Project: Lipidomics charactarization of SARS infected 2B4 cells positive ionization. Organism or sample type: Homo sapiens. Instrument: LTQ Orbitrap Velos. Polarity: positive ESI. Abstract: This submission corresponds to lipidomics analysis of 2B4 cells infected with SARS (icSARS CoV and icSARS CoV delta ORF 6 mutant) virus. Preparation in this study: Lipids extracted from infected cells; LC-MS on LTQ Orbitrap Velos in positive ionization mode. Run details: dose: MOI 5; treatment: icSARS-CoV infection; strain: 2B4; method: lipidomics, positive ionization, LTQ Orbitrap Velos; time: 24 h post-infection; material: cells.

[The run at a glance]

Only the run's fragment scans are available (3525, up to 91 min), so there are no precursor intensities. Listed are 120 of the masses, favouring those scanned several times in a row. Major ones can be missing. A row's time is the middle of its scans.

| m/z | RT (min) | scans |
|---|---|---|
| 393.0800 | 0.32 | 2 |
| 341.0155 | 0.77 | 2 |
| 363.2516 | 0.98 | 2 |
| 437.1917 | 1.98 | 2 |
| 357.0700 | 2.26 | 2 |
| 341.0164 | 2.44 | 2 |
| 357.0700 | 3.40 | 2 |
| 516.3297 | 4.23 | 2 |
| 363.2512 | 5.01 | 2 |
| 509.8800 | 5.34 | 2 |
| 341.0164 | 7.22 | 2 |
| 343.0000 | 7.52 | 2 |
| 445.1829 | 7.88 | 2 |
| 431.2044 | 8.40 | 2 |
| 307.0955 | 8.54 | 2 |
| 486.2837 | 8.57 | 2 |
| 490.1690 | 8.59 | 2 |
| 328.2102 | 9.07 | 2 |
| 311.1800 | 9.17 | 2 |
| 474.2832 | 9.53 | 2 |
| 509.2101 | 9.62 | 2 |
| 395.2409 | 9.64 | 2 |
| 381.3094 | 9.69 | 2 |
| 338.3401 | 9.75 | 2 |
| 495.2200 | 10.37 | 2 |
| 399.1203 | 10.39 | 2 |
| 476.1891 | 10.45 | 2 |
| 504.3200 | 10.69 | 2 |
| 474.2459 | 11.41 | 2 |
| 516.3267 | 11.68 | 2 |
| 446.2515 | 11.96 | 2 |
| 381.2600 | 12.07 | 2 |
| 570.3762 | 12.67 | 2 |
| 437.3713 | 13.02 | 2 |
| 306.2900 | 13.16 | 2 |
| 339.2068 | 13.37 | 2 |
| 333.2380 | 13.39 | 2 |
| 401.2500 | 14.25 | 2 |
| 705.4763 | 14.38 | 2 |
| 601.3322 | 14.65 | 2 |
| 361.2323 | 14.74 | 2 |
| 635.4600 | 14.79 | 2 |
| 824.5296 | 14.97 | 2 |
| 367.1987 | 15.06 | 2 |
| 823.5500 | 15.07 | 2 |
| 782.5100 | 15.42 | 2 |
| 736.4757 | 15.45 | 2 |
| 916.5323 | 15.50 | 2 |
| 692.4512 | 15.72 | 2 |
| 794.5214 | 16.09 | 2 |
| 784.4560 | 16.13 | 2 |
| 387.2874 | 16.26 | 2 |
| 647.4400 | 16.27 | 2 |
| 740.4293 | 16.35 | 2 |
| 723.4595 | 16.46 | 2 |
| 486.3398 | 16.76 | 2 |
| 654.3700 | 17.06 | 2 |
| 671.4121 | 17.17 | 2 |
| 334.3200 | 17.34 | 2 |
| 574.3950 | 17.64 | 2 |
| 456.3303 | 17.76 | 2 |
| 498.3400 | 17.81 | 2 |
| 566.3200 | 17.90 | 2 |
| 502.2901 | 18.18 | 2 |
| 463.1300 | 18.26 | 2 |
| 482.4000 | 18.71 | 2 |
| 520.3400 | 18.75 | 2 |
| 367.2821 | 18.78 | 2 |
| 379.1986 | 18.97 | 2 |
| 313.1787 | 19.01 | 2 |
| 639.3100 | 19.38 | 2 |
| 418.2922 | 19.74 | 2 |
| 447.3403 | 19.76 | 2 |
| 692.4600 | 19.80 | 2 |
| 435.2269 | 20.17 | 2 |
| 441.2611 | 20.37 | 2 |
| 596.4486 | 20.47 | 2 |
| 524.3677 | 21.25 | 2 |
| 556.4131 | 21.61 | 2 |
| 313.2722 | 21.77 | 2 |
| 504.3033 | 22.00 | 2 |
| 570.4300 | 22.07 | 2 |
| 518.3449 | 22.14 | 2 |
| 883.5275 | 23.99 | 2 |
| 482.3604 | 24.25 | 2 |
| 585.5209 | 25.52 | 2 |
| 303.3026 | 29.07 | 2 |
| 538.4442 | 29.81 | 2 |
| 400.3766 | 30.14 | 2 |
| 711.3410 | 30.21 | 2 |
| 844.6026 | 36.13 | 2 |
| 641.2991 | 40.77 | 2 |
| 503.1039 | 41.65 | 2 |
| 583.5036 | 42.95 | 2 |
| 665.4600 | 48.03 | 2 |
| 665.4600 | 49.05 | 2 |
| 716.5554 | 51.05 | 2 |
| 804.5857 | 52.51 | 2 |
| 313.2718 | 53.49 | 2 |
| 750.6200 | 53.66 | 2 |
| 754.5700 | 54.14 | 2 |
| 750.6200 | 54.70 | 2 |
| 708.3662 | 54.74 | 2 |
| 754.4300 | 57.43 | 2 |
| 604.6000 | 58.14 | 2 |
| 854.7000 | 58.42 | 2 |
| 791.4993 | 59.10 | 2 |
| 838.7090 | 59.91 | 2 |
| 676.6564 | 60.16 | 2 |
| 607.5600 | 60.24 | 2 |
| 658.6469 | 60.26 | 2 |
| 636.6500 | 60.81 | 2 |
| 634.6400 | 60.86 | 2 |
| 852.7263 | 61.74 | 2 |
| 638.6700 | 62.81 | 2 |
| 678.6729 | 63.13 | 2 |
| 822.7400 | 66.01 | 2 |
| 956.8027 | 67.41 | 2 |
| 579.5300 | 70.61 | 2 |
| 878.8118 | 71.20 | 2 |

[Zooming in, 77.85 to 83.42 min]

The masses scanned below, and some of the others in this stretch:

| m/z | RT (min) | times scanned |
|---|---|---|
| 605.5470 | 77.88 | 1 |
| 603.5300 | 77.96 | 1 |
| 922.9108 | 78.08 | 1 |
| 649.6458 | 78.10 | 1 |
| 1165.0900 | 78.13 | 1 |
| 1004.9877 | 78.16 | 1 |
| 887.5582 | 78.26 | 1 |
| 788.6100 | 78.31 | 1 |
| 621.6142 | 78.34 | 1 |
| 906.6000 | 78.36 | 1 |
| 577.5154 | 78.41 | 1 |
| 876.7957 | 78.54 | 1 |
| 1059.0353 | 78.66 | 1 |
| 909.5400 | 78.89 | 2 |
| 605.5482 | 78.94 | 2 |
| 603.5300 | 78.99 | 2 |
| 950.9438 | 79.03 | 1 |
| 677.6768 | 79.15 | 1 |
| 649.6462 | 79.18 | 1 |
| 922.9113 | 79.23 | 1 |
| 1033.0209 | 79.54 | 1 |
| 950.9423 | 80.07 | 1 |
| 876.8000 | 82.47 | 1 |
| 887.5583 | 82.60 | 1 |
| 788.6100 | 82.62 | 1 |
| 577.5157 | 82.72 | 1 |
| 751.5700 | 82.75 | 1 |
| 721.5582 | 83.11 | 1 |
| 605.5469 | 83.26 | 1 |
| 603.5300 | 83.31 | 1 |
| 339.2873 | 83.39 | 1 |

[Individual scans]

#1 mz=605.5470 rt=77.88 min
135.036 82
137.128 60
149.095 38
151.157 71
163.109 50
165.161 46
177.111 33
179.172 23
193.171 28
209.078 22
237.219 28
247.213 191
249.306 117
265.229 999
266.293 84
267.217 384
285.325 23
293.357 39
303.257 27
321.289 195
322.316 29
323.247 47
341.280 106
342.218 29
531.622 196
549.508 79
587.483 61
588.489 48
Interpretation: Ion formula C39H73O4+; adduct and structure open. A better scan would help confirm this. Much of the strong signal is not assigned to this ion.

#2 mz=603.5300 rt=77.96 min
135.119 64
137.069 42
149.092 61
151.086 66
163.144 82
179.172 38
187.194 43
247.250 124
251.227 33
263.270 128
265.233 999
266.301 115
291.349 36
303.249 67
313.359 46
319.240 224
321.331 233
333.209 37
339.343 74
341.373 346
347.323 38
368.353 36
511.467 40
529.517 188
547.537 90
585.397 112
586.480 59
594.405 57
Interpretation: Ion formula probably C39H71O4+. A better scan would help confirm this.

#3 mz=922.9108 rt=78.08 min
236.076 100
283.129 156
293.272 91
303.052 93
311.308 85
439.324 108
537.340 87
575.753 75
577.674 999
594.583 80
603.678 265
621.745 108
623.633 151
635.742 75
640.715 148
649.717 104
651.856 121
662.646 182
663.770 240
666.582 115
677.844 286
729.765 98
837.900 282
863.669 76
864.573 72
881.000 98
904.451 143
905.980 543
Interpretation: Ion formula probably C59H120NO5+. A better scan would help confirm this.

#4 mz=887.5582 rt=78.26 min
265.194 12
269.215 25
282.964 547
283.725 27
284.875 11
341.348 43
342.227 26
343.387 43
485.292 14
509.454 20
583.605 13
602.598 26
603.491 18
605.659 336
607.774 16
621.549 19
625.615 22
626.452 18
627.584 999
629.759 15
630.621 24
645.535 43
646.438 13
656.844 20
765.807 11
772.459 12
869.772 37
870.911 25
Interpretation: Tentatively the lipid PI 38:4 (C47H83O13P, [M+H]+). A better scan would help confirm this. (p = 0.60).
Peak formulas, by exact mass:
- 645.535: C41H74O3P+
- 627.584: C46H75+

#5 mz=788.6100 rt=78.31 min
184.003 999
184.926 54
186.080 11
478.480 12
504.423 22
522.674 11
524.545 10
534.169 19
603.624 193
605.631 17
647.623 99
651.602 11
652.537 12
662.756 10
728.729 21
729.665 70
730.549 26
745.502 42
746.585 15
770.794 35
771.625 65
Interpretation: Ion formula probably C44H87NO8P+. A better scan would help confirm this.

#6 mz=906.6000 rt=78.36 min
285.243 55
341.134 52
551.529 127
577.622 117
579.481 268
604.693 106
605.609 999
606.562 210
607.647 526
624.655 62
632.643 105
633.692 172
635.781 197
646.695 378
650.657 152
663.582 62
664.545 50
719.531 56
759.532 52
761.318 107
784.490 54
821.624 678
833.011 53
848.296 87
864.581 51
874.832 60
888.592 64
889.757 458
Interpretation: Ion formula probably C47H89NO13P+. This ion alone may not settle the call.

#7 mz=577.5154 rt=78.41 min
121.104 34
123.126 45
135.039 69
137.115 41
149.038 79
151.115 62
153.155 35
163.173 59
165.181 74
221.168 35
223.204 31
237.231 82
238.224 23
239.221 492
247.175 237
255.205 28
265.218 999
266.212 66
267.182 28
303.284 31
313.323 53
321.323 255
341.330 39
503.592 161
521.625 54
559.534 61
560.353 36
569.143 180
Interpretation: Ion formula C37H69O4+; adduct and structure open. A better scan would help confirm this.

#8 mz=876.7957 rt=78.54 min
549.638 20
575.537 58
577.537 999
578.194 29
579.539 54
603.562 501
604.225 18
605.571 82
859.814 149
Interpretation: Ion formula C55H106NO6+; adduct and structure open. A better scan would help confirm this.

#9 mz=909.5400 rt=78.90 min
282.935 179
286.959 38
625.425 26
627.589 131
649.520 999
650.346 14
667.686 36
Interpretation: Ion formula probably C47H83NaO13P+. (p = 0.63).
Peak formulas, by exact mass:
- 649.520: C36H73O9+
- 627.589: C39H79O5+

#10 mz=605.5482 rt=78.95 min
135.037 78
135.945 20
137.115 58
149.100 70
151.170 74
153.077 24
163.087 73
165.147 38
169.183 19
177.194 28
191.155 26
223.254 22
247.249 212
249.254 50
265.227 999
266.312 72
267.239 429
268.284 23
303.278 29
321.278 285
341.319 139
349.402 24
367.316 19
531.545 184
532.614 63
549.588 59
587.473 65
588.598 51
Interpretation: Ion formula probably C39H73O4+. A better scan would help confirm this.

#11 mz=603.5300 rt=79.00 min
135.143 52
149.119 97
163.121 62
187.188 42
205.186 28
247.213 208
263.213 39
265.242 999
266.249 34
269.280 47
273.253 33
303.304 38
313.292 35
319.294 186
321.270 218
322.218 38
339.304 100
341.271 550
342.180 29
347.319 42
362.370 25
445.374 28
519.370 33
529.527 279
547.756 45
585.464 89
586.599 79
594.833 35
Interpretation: Ion formula C39H71O4+; adduct and structure open. A better scan would help confirm this. Much of the strong signal is not assigned to this ion.

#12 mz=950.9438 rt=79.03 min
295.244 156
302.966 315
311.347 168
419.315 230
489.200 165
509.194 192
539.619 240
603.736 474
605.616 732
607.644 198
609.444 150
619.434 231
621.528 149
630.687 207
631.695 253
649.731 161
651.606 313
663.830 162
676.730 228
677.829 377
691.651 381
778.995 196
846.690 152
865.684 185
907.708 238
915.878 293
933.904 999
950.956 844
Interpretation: Ion formula probably C61H124NO5+. A better scan would help confirm this.

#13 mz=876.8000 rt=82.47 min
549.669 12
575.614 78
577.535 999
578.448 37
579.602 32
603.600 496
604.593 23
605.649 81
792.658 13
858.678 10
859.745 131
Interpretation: Ion formula probably C55H106NO6+. A better scan would help confirm this.

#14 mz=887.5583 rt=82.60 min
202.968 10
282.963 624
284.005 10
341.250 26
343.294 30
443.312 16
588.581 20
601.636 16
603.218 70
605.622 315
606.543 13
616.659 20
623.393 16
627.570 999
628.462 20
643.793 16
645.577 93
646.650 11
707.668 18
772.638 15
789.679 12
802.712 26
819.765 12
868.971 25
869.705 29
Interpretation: Tentatively the lipid PI 38:4 (C47H83O13P, [M+H]+). A better scan would help confirm this. (p = 0.66).
Peak formulas, by exact mass:
- 645.577: C42H77O4+
- 627.570: C42H75O3+
- 605.622: C41H81O2+

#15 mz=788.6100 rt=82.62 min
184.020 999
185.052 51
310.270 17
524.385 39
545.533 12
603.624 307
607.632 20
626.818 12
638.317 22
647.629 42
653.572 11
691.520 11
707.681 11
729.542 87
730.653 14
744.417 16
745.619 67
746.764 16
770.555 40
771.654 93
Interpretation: Ion formula probably C44H87NO8P+. A better scan would help confirm this.

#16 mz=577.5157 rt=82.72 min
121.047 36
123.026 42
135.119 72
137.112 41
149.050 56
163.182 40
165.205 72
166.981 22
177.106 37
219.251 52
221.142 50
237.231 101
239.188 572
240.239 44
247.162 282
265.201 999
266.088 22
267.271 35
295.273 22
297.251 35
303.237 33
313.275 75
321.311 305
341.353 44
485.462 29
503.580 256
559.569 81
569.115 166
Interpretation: Ion formula C37H69O4+; adduct and structure open. A better scan would help confirm this. Much of the strong signal is not assigned to this ion.

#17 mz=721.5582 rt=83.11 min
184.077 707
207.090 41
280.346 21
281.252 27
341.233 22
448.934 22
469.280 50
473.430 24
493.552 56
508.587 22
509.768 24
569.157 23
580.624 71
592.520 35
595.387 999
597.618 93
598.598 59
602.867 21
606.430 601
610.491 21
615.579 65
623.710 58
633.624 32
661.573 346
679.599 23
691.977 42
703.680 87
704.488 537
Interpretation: Ion formula probably C42H78N2O5P+. A better scan would help confirm this.

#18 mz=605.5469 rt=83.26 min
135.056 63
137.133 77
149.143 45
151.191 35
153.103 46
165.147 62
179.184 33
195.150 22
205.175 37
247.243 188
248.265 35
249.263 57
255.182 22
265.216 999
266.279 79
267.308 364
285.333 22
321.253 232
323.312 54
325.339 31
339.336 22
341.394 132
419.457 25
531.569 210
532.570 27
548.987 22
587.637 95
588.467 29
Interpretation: Ion formula probably C39H73O4+.

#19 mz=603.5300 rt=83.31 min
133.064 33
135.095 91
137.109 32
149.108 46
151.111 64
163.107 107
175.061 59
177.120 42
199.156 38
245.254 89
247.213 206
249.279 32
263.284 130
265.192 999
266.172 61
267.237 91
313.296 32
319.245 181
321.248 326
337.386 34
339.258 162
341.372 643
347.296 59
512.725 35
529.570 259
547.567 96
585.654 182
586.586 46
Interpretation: Ion formula probably C39H71O4+. A better scan would help confirm this. Much of the strong signal is not assigned to this ion.

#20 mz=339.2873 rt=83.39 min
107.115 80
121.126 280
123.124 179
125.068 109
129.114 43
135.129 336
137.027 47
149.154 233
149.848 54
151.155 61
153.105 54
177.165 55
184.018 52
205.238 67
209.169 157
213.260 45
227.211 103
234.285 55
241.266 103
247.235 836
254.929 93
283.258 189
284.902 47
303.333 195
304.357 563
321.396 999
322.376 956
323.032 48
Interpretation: Ion formula C21H39O3+; adduct and structure open. A better scan would help confirm this. Much of the strong signal is not assigned to this ion.

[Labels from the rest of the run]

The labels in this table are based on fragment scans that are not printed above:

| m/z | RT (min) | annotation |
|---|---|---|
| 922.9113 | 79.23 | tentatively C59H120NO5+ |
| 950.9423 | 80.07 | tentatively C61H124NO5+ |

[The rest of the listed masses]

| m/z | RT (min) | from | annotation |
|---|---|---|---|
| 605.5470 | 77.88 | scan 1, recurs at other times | probably C39H73O4+ (the spectrum may be mixed) (perhaps background, or a peak's tail) |
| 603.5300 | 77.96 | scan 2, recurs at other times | tentatively C39H71O4+ (perhaps background, or a peak's tail) |
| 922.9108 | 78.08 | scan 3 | tentatively C59H120NO5+ |
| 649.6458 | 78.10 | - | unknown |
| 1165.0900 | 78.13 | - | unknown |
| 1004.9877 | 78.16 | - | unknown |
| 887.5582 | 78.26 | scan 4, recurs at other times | tentatively PI 38:4, C47H83O13P [M+H]+ (perhaps background, or a peak's tail) |
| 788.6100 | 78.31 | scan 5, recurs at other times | tentatively C44H87NO8P+ (perhaps background, or a peak's tail) |
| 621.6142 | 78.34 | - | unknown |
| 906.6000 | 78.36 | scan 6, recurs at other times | tentatively C47H89NO13P+ (perhaps background, or a peak's tail) |
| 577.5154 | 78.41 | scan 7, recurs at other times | probably C37H69O4+ (perhaps background, or a peak's tail) |
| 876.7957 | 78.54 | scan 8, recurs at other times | probably C55H106NO6+ (perhaps background, or a peak's tail) |
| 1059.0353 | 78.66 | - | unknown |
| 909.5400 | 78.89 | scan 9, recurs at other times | tentatively C47H83NaO13P+ (perhaps background, or a peak's tail) |
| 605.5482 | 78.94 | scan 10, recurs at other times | tentatively C39H73O4+ (perhaps background, or a peak's tail) |
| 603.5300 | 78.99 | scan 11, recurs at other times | probably C39H71O4+ (the spectrum may be mixed) (perhaps background, or a peak's tail) |
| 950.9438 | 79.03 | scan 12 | tentatively C61H124NO5+ |
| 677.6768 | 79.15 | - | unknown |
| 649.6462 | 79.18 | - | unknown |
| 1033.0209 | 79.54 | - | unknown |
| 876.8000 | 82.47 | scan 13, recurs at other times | tentatively C55H106NO6+ (perhaps background, or a peak's tail) |
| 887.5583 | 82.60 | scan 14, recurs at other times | tentatively PI 38:4, C47H83O13P [M+H]+ (perhaps background, or a peak's tail) |
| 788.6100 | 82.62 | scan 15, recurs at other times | tentatively C44H87NO8P+ (perhaps background, or a peak's tail) |
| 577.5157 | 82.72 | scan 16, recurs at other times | probably C37H69O4+ (the spectrum may be mixed) (perhaps background, or a peak's tail) |
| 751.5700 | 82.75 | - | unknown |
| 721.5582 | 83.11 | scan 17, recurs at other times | tentatively C42H78N2O5P+ (perhaps background, or a peak's tail) |
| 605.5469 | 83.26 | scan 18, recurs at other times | tentatively C39H73O4+ (perhaps background, or a peak's tail) |
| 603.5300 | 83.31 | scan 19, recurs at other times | tentatively C39H71O4+ (the spectrum may be mixed) (perhaps background, or a peak's tail) |
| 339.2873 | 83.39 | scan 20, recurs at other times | probably C21H39O3+ (the spectrum may be mixed) (perhaps background, or a peak's tail) |